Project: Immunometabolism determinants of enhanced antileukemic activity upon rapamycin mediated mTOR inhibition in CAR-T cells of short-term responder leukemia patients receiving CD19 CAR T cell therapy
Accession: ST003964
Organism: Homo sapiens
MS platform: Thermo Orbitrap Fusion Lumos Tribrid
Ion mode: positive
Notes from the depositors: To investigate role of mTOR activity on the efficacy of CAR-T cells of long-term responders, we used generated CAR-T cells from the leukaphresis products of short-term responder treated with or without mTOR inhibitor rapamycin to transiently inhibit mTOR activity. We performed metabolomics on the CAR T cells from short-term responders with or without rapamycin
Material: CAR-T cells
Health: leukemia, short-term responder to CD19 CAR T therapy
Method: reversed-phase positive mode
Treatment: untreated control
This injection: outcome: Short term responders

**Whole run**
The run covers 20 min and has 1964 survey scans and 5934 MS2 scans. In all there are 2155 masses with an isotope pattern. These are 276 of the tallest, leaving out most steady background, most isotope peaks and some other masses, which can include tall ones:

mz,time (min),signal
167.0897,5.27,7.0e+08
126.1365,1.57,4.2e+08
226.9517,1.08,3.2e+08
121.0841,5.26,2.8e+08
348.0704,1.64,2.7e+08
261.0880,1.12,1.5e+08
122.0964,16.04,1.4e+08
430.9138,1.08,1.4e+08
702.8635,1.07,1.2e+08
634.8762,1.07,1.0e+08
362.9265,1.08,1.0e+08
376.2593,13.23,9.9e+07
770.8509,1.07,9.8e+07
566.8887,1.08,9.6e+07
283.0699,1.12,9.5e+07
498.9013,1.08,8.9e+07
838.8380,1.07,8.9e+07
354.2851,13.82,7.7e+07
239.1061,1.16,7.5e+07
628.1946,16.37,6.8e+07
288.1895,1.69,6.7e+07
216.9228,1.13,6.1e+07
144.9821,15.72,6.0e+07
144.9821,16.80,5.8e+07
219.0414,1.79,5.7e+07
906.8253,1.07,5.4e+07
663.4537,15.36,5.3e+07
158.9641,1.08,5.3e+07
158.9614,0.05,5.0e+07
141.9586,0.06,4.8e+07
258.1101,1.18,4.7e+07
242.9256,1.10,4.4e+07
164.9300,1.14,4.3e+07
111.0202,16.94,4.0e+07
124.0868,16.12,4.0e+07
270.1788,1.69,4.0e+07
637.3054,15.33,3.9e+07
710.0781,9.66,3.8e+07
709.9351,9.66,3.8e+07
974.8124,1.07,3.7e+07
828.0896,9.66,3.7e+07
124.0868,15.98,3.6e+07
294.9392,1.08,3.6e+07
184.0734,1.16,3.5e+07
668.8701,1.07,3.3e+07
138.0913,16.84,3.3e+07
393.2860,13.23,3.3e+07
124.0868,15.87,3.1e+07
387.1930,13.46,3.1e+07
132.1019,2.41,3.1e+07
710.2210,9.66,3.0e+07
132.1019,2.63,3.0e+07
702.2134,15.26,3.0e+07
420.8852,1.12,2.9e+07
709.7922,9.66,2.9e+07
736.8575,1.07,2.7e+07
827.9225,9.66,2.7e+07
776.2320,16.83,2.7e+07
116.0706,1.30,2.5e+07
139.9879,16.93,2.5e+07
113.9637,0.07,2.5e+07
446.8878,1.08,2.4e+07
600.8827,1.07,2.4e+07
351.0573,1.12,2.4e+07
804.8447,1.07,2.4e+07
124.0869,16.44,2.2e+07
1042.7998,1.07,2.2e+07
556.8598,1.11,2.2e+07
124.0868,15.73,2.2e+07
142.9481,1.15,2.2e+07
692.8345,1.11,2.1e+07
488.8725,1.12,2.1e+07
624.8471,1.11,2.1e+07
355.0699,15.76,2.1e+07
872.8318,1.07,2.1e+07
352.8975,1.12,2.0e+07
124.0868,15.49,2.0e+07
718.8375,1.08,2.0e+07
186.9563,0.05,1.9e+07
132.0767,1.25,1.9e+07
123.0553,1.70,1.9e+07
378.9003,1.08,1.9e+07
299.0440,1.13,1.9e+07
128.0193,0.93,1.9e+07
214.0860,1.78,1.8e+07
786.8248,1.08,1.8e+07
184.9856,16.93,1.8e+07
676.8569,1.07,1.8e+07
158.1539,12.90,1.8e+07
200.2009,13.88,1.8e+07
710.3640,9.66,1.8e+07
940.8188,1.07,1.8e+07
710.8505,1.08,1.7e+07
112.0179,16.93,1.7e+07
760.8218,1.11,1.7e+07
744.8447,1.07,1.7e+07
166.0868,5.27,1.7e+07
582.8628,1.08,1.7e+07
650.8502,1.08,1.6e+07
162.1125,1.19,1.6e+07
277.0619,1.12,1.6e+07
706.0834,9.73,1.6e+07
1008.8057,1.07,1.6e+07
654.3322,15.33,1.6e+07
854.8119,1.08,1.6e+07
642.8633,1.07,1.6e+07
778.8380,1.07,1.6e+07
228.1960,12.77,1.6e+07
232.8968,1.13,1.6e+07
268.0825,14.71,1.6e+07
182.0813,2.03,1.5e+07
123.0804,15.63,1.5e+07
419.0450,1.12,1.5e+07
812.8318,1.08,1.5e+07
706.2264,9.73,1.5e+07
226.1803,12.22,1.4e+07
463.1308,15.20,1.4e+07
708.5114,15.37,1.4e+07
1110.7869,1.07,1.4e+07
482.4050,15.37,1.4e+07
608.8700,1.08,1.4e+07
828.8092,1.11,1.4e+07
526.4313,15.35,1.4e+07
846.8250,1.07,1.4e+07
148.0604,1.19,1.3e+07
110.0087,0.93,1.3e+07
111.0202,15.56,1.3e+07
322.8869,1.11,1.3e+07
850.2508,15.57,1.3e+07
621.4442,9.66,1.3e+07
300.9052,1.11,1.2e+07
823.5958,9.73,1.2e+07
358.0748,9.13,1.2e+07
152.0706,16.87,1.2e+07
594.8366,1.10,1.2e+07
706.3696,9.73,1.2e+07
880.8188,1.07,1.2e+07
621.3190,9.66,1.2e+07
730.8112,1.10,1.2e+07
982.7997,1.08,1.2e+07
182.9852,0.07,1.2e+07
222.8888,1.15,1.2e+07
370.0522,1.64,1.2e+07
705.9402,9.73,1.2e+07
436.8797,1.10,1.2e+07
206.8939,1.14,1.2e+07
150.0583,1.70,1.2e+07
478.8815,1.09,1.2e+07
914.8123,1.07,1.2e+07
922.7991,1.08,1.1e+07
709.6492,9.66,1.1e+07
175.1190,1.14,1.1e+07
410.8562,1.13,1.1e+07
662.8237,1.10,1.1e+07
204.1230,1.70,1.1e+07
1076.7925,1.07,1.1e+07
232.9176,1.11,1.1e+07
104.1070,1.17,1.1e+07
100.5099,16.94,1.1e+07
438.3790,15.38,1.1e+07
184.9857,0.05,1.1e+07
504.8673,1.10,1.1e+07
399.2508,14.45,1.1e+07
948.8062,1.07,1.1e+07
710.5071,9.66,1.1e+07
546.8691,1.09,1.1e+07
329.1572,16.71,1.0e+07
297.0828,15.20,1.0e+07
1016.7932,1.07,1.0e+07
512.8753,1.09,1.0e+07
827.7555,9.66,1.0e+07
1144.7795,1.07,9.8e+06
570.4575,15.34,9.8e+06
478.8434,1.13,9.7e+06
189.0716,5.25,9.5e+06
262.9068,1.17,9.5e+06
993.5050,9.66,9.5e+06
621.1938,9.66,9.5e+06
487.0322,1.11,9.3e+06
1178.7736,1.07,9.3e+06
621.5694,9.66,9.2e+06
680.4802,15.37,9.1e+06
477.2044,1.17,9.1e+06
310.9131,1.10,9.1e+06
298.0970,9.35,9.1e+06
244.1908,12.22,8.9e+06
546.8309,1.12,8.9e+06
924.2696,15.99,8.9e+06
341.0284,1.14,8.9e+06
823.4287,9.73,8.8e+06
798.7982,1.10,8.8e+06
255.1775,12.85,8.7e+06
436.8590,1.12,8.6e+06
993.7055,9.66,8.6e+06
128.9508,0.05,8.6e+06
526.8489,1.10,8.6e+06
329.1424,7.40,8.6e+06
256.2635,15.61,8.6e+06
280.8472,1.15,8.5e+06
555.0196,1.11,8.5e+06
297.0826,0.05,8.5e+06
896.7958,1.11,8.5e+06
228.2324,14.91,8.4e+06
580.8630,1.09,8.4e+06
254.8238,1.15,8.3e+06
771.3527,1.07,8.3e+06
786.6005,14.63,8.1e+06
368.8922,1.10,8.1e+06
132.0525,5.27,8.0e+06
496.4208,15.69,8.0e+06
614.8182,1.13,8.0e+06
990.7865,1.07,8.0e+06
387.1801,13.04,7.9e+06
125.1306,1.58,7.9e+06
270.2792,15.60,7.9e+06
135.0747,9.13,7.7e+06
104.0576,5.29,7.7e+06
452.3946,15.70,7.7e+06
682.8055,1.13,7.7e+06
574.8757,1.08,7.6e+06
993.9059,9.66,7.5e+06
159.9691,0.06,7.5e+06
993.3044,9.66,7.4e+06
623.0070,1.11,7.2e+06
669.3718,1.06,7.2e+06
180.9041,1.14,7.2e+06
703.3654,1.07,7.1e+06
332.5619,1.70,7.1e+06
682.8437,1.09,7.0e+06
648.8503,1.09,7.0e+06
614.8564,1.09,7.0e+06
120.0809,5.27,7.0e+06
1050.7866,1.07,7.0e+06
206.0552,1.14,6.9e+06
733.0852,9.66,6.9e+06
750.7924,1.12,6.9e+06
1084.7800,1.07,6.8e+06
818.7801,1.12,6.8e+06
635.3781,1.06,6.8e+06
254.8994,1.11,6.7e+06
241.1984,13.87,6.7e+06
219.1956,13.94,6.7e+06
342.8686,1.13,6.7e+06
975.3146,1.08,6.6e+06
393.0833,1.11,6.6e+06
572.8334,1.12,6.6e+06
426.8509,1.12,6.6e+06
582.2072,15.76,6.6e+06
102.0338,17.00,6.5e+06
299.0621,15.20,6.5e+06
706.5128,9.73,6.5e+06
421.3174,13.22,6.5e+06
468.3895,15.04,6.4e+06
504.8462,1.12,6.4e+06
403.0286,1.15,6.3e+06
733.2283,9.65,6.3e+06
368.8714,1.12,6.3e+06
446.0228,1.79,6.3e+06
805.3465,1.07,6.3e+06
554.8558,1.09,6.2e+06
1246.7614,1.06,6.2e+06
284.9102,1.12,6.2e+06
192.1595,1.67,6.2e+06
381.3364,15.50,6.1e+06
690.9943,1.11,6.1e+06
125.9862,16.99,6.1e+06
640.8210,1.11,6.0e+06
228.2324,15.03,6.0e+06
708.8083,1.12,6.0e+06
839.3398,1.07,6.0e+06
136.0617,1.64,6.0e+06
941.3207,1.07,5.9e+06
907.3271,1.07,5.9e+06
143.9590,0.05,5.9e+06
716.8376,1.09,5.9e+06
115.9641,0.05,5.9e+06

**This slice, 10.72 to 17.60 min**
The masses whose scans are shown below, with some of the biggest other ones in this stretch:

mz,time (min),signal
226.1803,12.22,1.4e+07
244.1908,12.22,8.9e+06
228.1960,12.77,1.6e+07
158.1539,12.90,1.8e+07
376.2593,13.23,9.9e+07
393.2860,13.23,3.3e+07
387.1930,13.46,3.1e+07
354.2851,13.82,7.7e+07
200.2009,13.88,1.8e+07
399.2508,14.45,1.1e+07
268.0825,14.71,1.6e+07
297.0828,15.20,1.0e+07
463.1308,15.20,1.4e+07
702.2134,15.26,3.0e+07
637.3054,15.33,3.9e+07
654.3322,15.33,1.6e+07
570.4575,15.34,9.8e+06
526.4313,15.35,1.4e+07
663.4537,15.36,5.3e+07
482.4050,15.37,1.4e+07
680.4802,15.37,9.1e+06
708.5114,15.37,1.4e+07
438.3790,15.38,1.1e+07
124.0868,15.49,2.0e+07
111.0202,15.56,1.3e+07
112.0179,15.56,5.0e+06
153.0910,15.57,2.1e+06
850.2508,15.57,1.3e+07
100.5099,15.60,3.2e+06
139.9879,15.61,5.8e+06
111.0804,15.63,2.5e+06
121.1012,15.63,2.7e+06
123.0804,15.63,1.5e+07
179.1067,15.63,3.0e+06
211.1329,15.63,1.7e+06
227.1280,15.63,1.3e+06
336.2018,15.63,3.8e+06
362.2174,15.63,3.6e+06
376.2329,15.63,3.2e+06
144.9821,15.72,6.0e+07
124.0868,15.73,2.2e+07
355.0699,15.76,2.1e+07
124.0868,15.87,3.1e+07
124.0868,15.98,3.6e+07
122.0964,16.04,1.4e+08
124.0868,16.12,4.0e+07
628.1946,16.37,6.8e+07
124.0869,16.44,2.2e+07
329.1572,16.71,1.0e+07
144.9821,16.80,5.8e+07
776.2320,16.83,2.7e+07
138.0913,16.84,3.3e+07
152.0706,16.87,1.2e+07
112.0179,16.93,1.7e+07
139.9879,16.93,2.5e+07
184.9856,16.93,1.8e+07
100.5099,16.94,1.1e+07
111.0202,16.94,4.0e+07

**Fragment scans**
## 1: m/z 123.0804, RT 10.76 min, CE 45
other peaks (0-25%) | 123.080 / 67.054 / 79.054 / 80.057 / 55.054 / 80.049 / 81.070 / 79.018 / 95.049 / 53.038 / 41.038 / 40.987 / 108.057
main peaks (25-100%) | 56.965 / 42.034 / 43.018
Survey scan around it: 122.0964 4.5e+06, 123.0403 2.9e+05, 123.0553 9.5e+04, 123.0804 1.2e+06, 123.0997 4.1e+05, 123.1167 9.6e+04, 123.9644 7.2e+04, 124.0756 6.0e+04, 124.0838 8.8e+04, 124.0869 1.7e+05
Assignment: C8H11O+; most likely C8H10O as [M+H]+. No structure assigned. Some main peaks are unassigned, so the spectrum may be mixed.

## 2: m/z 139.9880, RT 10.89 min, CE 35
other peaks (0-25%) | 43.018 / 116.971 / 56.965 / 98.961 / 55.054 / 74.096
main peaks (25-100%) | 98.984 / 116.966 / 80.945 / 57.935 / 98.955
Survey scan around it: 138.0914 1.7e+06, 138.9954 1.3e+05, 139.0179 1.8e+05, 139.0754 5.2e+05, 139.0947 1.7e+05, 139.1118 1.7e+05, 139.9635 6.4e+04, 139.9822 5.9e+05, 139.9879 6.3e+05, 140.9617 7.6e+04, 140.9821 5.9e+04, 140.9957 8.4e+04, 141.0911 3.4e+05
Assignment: Likely inorganic or metal-containing ion. Estimated probability 0.80. The spectrum may be mixed.

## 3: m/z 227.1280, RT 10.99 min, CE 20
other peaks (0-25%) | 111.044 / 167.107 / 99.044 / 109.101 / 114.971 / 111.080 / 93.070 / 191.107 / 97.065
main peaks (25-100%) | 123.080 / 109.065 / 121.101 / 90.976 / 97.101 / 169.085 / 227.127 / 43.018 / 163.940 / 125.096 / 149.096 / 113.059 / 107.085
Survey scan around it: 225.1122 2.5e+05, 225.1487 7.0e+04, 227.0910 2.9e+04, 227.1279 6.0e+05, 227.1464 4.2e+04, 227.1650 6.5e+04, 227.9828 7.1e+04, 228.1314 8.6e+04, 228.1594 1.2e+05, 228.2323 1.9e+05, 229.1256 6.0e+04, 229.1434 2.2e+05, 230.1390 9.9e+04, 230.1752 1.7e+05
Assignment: C12H19O4+; most likely C12H18O4 as [M+H]+. No structure assigned. Estimated probability 0.77.
Fragment ions: 43.018 C2H3O+; 93.070 C7H9+; 97.065 C6H9O+; 97.101 C7H13+; 99.044 C5H7O2+; 107.085 C8H11+; 109.065 C7H9O+; 109.101 C8H13+; 111.044 C6H7O2+; 111.080 C7H11O+; 113.059 C6H9O2+; 121.101 C9H13+; 123.080 C8H11O+; 125.096 C8H13O+; 149.096 C10H13O+ (loss of C2H6O3); 167.107 C10H15O2+ (loss of C2H4O2); 169.085 C9H13O3+ (loss of C3H6O); 191.107 C12H15O2+ (loss of 2 H2O); 227.127 C12H19O4+ precursor

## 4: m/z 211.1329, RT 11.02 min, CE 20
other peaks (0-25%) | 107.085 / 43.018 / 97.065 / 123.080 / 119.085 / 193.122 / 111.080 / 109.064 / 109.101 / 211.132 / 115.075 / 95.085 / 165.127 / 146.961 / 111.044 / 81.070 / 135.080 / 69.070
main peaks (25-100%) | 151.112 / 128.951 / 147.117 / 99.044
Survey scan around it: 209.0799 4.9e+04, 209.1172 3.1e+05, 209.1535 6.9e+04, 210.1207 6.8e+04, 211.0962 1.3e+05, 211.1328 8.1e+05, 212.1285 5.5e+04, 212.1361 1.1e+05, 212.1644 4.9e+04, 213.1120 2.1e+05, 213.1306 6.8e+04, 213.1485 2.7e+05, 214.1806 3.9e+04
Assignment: The ion is C12H19O3+. Estimated probability 1.00.
Fragment ions: 43.018 C2H3O+; 69.070 C5H9+; 81.070 C6H9+; 95.085 C7H11+; 97.065 C6H9O+; 99.044 C5H7O2+; 107.085 C8H11+; 109.064 C7H9O+; 109.101 C8H13+; 111.044 C6H7O2+; 111.080 C7H11O+; 115.075 C6H11O2+ (loss of C6H8O); 119.085 C9H11+ (loss of C3H8O3); 123.080 C8H11O+ (loss of C4H8O2); 135.080 C9H11O+ (loss of C3H8O2); 147.117 C11H15+ (loss of CH2O2 + H2O); 151.112 C10H15O+ (loss of C2H4O2); 165.127 C11H17O+ (loss of CH2O2); 193.122 C12H17O2+ (loss of H2O); 211.132 C12H19O3+ precursor

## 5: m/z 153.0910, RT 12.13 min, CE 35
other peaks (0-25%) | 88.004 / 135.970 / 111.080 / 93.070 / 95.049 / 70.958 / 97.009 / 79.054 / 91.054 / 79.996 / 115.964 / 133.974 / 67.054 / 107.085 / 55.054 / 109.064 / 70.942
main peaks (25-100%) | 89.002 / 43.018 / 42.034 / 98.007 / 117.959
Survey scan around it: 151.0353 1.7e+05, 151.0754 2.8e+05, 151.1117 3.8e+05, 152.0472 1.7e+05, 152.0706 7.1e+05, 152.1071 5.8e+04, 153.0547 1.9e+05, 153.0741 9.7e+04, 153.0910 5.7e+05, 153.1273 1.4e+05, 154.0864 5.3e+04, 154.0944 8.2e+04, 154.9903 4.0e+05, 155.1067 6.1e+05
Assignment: The ion is C9H13O2+. Some main peaks are unassigned, so the spectrum may be mixed.

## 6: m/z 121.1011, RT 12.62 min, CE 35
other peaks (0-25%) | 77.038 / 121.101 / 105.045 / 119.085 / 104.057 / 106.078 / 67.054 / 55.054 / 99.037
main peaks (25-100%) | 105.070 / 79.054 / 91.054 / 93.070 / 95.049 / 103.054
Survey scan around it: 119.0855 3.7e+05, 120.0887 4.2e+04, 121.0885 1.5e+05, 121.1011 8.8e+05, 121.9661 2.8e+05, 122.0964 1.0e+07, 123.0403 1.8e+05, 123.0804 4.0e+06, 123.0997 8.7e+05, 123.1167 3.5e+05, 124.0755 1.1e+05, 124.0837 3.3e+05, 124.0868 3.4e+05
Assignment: The ion is C9H13+. Estimated probability 1.00.
Fragment ions: 55.054 C4H7+ (loss of C5H6); 67.054 C5H7+ (loss of C4H6); 77.038 C6H5+ (loss of C3H8); 79.054 C6H7+ (loss of C3H6); 91.054 C7H7+ (loss of C2H6); 93.070 C7H9+ (loss of C2H4); 105.070 C8H9+ (loss of CH4); 106.078 C8H10+•; 121.101 C9H13+ precursor

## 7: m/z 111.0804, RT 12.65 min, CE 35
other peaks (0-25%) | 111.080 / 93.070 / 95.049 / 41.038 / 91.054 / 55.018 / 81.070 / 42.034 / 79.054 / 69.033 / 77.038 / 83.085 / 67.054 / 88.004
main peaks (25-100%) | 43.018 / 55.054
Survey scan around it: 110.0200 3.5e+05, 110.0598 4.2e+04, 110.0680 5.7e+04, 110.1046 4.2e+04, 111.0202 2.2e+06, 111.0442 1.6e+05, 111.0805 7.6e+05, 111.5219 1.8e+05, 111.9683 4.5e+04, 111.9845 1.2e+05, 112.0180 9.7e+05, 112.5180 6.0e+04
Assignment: This mass peaks at the same time as that of scan 3, which has this ion among its fragments, so it may be a piece formed before the scan. From this scan alone: C7H11O+; most likely C7H10O as [M+H]+. No structure assigned. Estimated probability 0.91.
Fragment ions: 41.038 C3H5+ (loss of C4H6O); 43.018 C2H3O+ (loss of C5H8); 55.018 C3H3O+ (loss of C4H8); 55.054 C4H7+ (loss of C3H4O); 69.033 C4H5O+ (loss of C3H6); 77.038 C6H5+; 79.054 C6H7+ (loss of CH4O); 81.070 C6H9+ (loss of CH2O); 93.070 C7H9+ (loss of H2O); 95.049 C6H7O+ (loss of CH4); 111.080 C7H11O+ precursor

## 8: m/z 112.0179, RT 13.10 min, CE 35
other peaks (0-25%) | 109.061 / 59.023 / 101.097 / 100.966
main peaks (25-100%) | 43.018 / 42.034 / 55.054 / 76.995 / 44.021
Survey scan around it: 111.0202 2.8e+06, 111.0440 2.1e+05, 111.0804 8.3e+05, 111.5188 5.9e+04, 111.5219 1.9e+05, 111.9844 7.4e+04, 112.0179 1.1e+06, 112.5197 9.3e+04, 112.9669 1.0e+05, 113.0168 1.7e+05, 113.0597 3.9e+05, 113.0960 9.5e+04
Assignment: No confident formula. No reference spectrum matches.

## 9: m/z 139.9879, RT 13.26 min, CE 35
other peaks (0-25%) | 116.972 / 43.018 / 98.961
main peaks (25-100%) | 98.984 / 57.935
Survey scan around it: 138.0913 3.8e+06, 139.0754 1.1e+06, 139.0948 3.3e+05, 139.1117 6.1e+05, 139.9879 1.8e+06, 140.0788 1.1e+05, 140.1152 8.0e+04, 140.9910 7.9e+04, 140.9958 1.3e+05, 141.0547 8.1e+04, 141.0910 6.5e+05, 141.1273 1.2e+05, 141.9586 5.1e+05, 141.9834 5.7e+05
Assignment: Likely inorganic or metal-containing ion. A better scan would help confirm this. Estimated probability 0.78.

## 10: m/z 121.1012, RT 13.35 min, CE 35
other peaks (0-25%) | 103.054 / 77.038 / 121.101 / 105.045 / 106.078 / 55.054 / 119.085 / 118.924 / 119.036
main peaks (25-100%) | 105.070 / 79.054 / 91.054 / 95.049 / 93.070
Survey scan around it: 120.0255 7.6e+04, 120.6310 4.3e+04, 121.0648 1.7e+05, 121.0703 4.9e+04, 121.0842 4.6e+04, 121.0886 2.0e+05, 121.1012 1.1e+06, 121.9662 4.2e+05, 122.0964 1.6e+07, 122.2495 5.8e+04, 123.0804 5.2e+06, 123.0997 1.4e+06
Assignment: The ion is C9H13+. Estimated probability 1.00. Class: Benzene and substituted derivatives.
Fragment ions: 55.054 C4H7+ (loss of C5H6); 77.038 C6H5+ (loss of C3H8); 79.054 C6H7+ (loss of C3H6); 91.054 C7H7+ (loss of C2H6); 93.070 C7H9+ (loss of C2H4); 105.070 C8H9+ (loss of CH4); 121.101 C9H13+ precursor

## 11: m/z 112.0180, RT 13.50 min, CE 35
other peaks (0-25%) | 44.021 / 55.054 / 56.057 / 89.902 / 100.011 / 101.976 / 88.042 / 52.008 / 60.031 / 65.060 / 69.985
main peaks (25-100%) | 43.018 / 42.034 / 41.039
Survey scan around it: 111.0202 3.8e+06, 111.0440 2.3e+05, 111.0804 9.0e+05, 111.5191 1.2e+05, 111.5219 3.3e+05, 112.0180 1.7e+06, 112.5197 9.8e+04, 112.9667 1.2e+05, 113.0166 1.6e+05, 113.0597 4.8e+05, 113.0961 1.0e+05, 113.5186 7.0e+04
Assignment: No confident formula. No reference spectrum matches.

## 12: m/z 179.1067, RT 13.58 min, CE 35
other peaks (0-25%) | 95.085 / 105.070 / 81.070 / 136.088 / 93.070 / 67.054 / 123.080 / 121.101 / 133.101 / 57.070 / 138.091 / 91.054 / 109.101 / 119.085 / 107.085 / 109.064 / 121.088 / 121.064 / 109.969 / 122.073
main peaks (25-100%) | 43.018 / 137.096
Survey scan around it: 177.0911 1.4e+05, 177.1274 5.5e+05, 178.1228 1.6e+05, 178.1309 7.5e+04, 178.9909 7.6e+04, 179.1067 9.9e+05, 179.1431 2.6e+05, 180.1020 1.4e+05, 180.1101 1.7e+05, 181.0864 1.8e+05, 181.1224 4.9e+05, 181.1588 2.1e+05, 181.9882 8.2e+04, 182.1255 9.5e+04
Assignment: The ion is C11H15O2+. Estimated probability 0.98.
Fragment ions: 43.018 C2H3O+; 57.070 C4H9+; 67.054 C5H7+; 81.070 C6H9+ (loss of C5H6O2); 91.054 C7H7+ (loss of C4H8O2); 93.070 C7H9+ (loss of C4H6O2); 95.085 C7H11+ (loss of C4H4O2); 105.070 C8H9+ (loss of C3H6O2); 107.085 C8H11+ (loss of C3H4O2); 109.064 C7H9O+ (loss of C4H6O); 109.101 C8H13+ (loss of C3H2O2); 119.085 C9H11+ (loss of C2H4O2); 121.064 C8H9O+ (loss of C3H6O); 121.101 C9H13+ (loss of C2H2O2); 123.080 C8H11O+ (loss of C3H4O); 133.101 C10H13+ (loss of CH2O2); 136.088 C9H12O+•; 137.096 C9H13O+ (loss of C2H2O)

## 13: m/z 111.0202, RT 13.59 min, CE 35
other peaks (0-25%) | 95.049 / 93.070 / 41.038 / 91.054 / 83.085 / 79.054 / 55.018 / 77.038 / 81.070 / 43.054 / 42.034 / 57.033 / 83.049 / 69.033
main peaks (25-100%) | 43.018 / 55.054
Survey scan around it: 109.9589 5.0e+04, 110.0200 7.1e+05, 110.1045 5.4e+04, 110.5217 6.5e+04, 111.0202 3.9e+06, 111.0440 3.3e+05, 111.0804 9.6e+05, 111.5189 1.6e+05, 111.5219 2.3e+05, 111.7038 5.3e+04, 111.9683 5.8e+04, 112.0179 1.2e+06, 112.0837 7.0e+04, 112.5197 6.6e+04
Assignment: By mass alone: 55.018 C3H3O+, 43.018 C2H3O+. No confident formula. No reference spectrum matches.

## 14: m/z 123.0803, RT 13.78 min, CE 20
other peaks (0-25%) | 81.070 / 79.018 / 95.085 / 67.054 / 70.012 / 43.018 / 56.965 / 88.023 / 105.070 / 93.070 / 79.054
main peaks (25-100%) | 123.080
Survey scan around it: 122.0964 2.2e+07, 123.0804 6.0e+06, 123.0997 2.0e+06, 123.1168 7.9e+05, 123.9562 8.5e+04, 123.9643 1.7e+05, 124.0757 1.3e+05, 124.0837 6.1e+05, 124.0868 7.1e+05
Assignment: The ion is C8H11O+. Estimated probability 1.00.
Fragment ions: 43.018 C2H3O+ (loss of C6H8); 67.054 C5H7+ (loss of C3H4O); 79.018 C5H3O+ (loss of C3H8); 79.054 C6H7+ (loss of C2H4O); 81.070 C6H9+ (loss of C2H2O); 93.070 C7H9+ (loss of CH2O); 95.085 C7H11+ (loss of CO); 105.070 C8H9+ (loss of H2O); 123.080 C8H11O+ precursor

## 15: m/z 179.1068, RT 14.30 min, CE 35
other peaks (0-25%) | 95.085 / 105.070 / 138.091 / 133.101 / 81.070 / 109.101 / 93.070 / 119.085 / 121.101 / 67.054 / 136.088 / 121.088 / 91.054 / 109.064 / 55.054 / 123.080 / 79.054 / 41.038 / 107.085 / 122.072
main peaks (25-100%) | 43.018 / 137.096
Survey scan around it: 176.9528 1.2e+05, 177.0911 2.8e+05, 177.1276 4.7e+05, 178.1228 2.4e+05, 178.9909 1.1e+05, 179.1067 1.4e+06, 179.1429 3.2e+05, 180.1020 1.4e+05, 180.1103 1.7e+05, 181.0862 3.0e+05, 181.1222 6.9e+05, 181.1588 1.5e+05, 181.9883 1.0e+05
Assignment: The ion is C11H15O2+. Estimated probability 0.98.
Fragment ions: 43.018 C2H3O+; 55.054 C4H7+; 67.054 C5H7+; 79.054 C6H7+; 81.070 C6H9+ (loss of C5H6O2); 91.054 C7H7+ (loss of C4H8O2); 93.070 C7H9+ (loss of C4H6O2); 95.085 C7H11+ (loss of C4H4O2); 105.070 C8H9+ (loss of C3H6O2); 109.064 C7H9O+ (loss of C4H6O); 109.101 C8H13+ (loss of C3H2O2); 119.085 C9H11+ (loss of C2H4O2); 121.101 C9H13+ (loss of C2H2O2); 123.080 C8H11O+ (loss of C3H4O); 133.101 C10H13+ (loss of CH2O2); 137.096 C9H13O+ (loss of C2H2O)

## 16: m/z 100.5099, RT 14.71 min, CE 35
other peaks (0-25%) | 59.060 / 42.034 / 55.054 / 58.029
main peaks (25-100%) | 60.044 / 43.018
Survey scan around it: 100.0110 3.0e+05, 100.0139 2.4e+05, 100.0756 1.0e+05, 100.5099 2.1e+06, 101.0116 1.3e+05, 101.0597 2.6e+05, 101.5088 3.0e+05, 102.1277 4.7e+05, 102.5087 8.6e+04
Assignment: No confident formula. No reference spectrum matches.

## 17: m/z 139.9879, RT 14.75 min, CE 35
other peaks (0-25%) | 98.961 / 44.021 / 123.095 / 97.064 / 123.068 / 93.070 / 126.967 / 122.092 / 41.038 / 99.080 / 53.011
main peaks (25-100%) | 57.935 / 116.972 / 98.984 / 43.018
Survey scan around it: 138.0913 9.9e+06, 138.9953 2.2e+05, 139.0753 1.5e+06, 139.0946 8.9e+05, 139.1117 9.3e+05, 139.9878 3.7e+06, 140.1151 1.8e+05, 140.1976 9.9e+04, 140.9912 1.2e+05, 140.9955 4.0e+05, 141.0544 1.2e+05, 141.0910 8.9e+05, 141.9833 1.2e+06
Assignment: Likely inorganic or metal-containing ion. A better scan would help confirm this. Estimated probability 0.78.

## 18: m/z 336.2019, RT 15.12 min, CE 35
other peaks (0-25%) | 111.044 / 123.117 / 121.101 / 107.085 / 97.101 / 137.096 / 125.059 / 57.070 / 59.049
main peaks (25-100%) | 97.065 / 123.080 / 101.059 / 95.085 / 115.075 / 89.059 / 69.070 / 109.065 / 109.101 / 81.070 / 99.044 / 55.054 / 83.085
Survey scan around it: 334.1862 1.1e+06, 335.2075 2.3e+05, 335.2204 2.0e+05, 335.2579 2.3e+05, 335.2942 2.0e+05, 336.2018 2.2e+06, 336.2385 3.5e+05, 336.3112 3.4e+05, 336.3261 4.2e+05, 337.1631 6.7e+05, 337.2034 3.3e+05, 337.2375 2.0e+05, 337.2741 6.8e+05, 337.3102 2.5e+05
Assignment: Tentative composition C15H30NO7+. Estimated probability 0.80.
Fragment ions: 55.054 C4H7+; 57.070 C4H9+; 59.049 C3H7O+; 69.070 C5H9+; 81.070 C6H9+; 83.085 C6H11+; 89.059 C4H9O2+; 95.085 C7H11+; 97.065 C6H9O+; 97.101 C7H13+; 99.044 C5H7O2+; 101.059 C5H9O2+; 107.085 C8H11+; 109.065 C7H9O+; 109.101 C8H13+; 111.044 C6H7O2+; 115.075 C6H11O2+; 121.101 C9H13+; 123.080 C8H11O+; 123.117 C9H15+; 125.059 C7H9O2+; 137.096 C9H13O+

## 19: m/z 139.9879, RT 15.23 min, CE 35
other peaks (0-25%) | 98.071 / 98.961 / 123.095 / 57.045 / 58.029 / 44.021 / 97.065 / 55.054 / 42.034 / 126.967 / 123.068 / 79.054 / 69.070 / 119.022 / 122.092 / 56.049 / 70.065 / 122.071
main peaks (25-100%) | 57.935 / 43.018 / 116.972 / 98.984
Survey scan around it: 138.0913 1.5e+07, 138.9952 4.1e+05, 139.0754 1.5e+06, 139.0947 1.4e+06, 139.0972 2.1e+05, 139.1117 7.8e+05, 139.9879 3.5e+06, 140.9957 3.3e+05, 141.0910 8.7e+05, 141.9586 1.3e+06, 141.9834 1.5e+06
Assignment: Likely inorganic or metal-containing ion. A better scan would help confirm this. Estimated probability 0.78.

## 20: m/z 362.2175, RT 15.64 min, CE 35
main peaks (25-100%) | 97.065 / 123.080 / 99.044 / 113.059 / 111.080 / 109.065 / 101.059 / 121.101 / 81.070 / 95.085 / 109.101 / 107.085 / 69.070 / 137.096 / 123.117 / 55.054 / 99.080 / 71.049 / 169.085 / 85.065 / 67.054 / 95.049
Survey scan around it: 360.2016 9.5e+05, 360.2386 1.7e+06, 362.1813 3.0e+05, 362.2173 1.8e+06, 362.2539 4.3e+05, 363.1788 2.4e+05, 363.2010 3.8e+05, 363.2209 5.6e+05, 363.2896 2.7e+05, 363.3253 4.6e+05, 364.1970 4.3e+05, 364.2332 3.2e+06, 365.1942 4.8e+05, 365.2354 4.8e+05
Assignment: C17H32NO7+; most likely C17H28O7 as [M+NH4]+. No structure assigned. Estimated probability 0.85.
Fragment ions: 55.054 C4H7+; 67.054 C5H7+; 69.070 C5H9+; 71.049 C4H7O+; 81.070 C6H9+; 85.065 C5H9O+; 95.049 C6H7O+; 95.085 C7H11+; 97.065 C6H9O+; 99.044 C5H7O2+; 99.080 C6H11O+; 101.059 C5H9O2+; 107.085 C8H11+; 109.065 C7H9O+; 109.101 C8H13+; 111.080 C7H11O+; 113.059 C6H9O2+; 121.101 C9H13+; 123.080 C8H11O+; 123.117 C9H15+; 137.096 C9H13O+; 169.085 C9H13O3+

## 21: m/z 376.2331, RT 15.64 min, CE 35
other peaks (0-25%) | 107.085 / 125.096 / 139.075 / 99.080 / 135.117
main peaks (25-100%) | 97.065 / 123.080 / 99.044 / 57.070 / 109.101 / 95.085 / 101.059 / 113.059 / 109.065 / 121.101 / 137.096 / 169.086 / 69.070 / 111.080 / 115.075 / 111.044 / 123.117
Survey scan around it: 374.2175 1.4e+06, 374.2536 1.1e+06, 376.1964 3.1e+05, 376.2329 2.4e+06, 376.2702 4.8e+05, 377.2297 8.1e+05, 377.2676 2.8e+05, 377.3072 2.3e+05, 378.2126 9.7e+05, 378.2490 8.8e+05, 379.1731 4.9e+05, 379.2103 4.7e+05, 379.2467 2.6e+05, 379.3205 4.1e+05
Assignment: The ion is C18H34NO7+. Estimated probability 0.98.
Fragment ions: 57.070 C4H9+; 69.070 C5H9+; 95.085 C7H11+; 97.065 C6H9O+; 99.044 C5H7O2+; 99.080 C6H11O+; 101.059 C5H9O2+; 107.085 C8H11+; 109.065 C7H9O+; 109.101 C8H13+; 111.044 C6H7O2+; 111.080 C7H11O+; 113.059 C6H9O2+; 115.075 C6H11O2+; 121.101 C9H13+; 123.080 C8H11O+; 123.117 C9H15+; 125.096 C8H13O+; 135.117 C10H15+; 137.096 C9H13O+; 139.075 C8H11O2+; 169.086 C9H13O3+

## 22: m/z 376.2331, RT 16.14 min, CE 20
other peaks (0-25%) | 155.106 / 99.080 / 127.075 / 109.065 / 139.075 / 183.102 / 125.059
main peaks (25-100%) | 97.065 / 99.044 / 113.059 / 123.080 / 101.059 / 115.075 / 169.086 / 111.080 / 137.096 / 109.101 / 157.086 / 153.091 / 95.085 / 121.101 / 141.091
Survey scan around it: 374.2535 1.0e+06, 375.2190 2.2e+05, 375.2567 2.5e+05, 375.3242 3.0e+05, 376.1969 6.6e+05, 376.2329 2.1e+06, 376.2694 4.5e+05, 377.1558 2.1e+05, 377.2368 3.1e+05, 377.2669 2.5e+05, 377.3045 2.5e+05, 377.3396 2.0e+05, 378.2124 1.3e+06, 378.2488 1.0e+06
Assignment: The ion is C18H34NO7+. Estimated probability 0.98.
Fragment ions: 95.085 C7H11+; 97.065 C6H9O+; 99.044 C5H7O2+; 99.080 C6H11O+; 101.059 C5H9O2+; 109.065 C7H9O+; 109.101 C8H13+; 111.080 C7H11O+; 113.059 C6H9O2+; 115.075 C6H11O2+; 121.101 C9H13+; 123.080 C8H11O+; 125.059 C7H9O2+; 127.075 C7H11O2+; 137.096 C9H13O+; 139.075 C8H11O2+; 141.091 C8H13O2+; 153.091 C9H13O2+; 155.106 C9H15O2+; 157.086 C8H13O3+; 169.086 C9H13O3+; 183.102 C10H15O3+

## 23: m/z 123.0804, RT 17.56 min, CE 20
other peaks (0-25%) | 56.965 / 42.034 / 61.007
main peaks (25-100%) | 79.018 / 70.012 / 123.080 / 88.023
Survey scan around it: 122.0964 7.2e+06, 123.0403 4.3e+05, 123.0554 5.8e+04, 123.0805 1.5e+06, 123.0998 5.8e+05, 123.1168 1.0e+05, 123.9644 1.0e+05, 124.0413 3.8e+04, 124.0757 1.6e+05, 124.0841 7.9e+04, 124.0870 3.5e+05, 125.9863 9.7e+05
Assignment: C8H11O+; most likely C8H10O as [M+H]+. No structure assigned.

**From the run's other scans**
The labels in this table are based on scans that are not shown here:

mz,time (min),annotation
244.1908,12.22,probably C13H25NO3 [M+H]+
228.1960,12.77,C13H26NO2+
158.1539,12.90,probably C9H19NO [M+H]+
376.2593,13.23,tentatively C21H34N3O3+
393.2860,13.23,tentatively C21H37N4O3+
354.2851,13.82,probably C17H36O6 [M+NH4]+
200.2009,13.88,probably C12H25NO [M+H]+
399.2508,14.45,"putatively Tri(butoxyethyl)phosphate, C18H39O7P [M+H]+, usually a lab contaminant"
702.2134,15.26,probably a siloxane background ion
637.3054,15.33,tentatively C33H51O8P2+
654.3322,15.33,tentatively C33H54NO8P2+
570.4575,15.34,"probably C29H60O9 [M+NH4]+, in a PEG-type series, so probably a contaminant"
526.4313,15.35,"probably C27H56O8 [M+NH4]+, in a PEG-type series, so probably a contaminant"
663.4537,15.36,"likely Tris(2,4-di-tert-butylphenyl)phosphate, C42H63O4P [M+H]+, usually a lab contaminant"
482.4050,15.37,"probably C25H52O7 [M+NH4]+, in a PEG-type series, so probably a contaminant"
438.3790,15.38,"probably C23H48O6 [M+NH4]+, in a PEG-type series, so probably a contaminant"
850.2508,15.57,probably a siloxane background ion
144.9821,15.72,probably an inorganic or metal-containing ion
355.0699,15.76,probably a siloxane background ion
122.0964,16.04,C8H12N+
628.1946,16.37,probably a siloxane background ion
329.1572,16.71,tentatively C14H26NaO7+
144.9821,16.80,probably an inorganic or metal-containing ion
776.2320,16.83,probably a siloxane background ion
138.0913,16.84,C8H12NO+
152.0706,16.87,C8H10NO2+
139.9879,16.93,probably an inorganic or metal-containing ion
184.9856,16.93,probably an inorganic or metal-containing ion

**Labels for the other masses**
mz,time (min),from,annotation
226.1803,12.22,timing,probably [M+H-H2O]+ of the molecule that gives 244.1908 (C13H25NO3)
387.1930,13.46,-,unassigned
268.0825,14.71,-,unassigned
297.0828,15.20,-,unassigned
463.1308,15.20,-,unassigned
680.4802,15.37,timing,"probably [M+NH4]+ of the molecule that gives 663.4537 (likely Tris(2,4-di-tert-butylphenyl)phosphate), usually a lab contaminant"
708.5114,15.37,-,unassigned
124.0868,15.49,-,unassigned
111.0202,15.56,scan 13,unassigned
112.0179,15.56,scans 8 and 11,unassigned
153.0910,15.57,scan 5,probably C9H13O2+ (the spectrum may be mixed)
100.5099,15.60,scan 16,unassigned
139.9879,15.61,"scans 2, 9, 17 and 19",probably an inorganic or metal-containing ion
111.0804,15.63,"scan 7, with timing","C7H11O+, probably an in-source fragment of the molecule that gives 227.1280 (C12H18O4)"
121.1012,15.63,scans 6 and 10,C9H13+
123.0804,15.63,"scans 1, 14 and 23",probably C8H10O [M+H]+ (the spectrum may be mixed)
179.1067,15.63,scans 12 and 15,C11H15O2+
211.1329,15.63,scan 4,C12H19O3+
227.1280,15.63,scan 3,probably C12H18O4 [M+H]+
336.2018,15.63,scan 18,tentatively C15H30NO7+
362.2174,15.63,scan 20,probably C17H28O7 [M+NH4]+
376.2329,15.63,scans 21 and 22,"C18H34NO7+, in a PEG-type series, so probably a contaminant"
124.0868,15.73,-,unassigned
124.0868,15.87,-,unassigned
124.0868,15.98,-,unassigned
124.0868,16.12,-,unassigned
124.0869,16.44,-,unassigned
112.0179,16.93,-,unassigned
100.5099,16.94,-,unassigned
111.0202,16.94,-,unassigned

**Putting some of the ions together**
- At 12.22 min, 2 masses probably come from one molecule, C13H25NO3: 244.1908 [M+H]+ and 226.1803 [M+H-H2O]+.
- At 15.36 min, 2 masses probably come from one molecule, likely Tris(2,4-di-tert-butylphenyl)phosphate (C42H63O4P), usually a lab contaminant: 663.4537 [M+H]+ and 680.4802 [M+NH4]+.
- At 15.63 min, 2 masses probably come from one molecule, C12H18O4: 227.1280 [M+H]+ and 111.0804 fragment.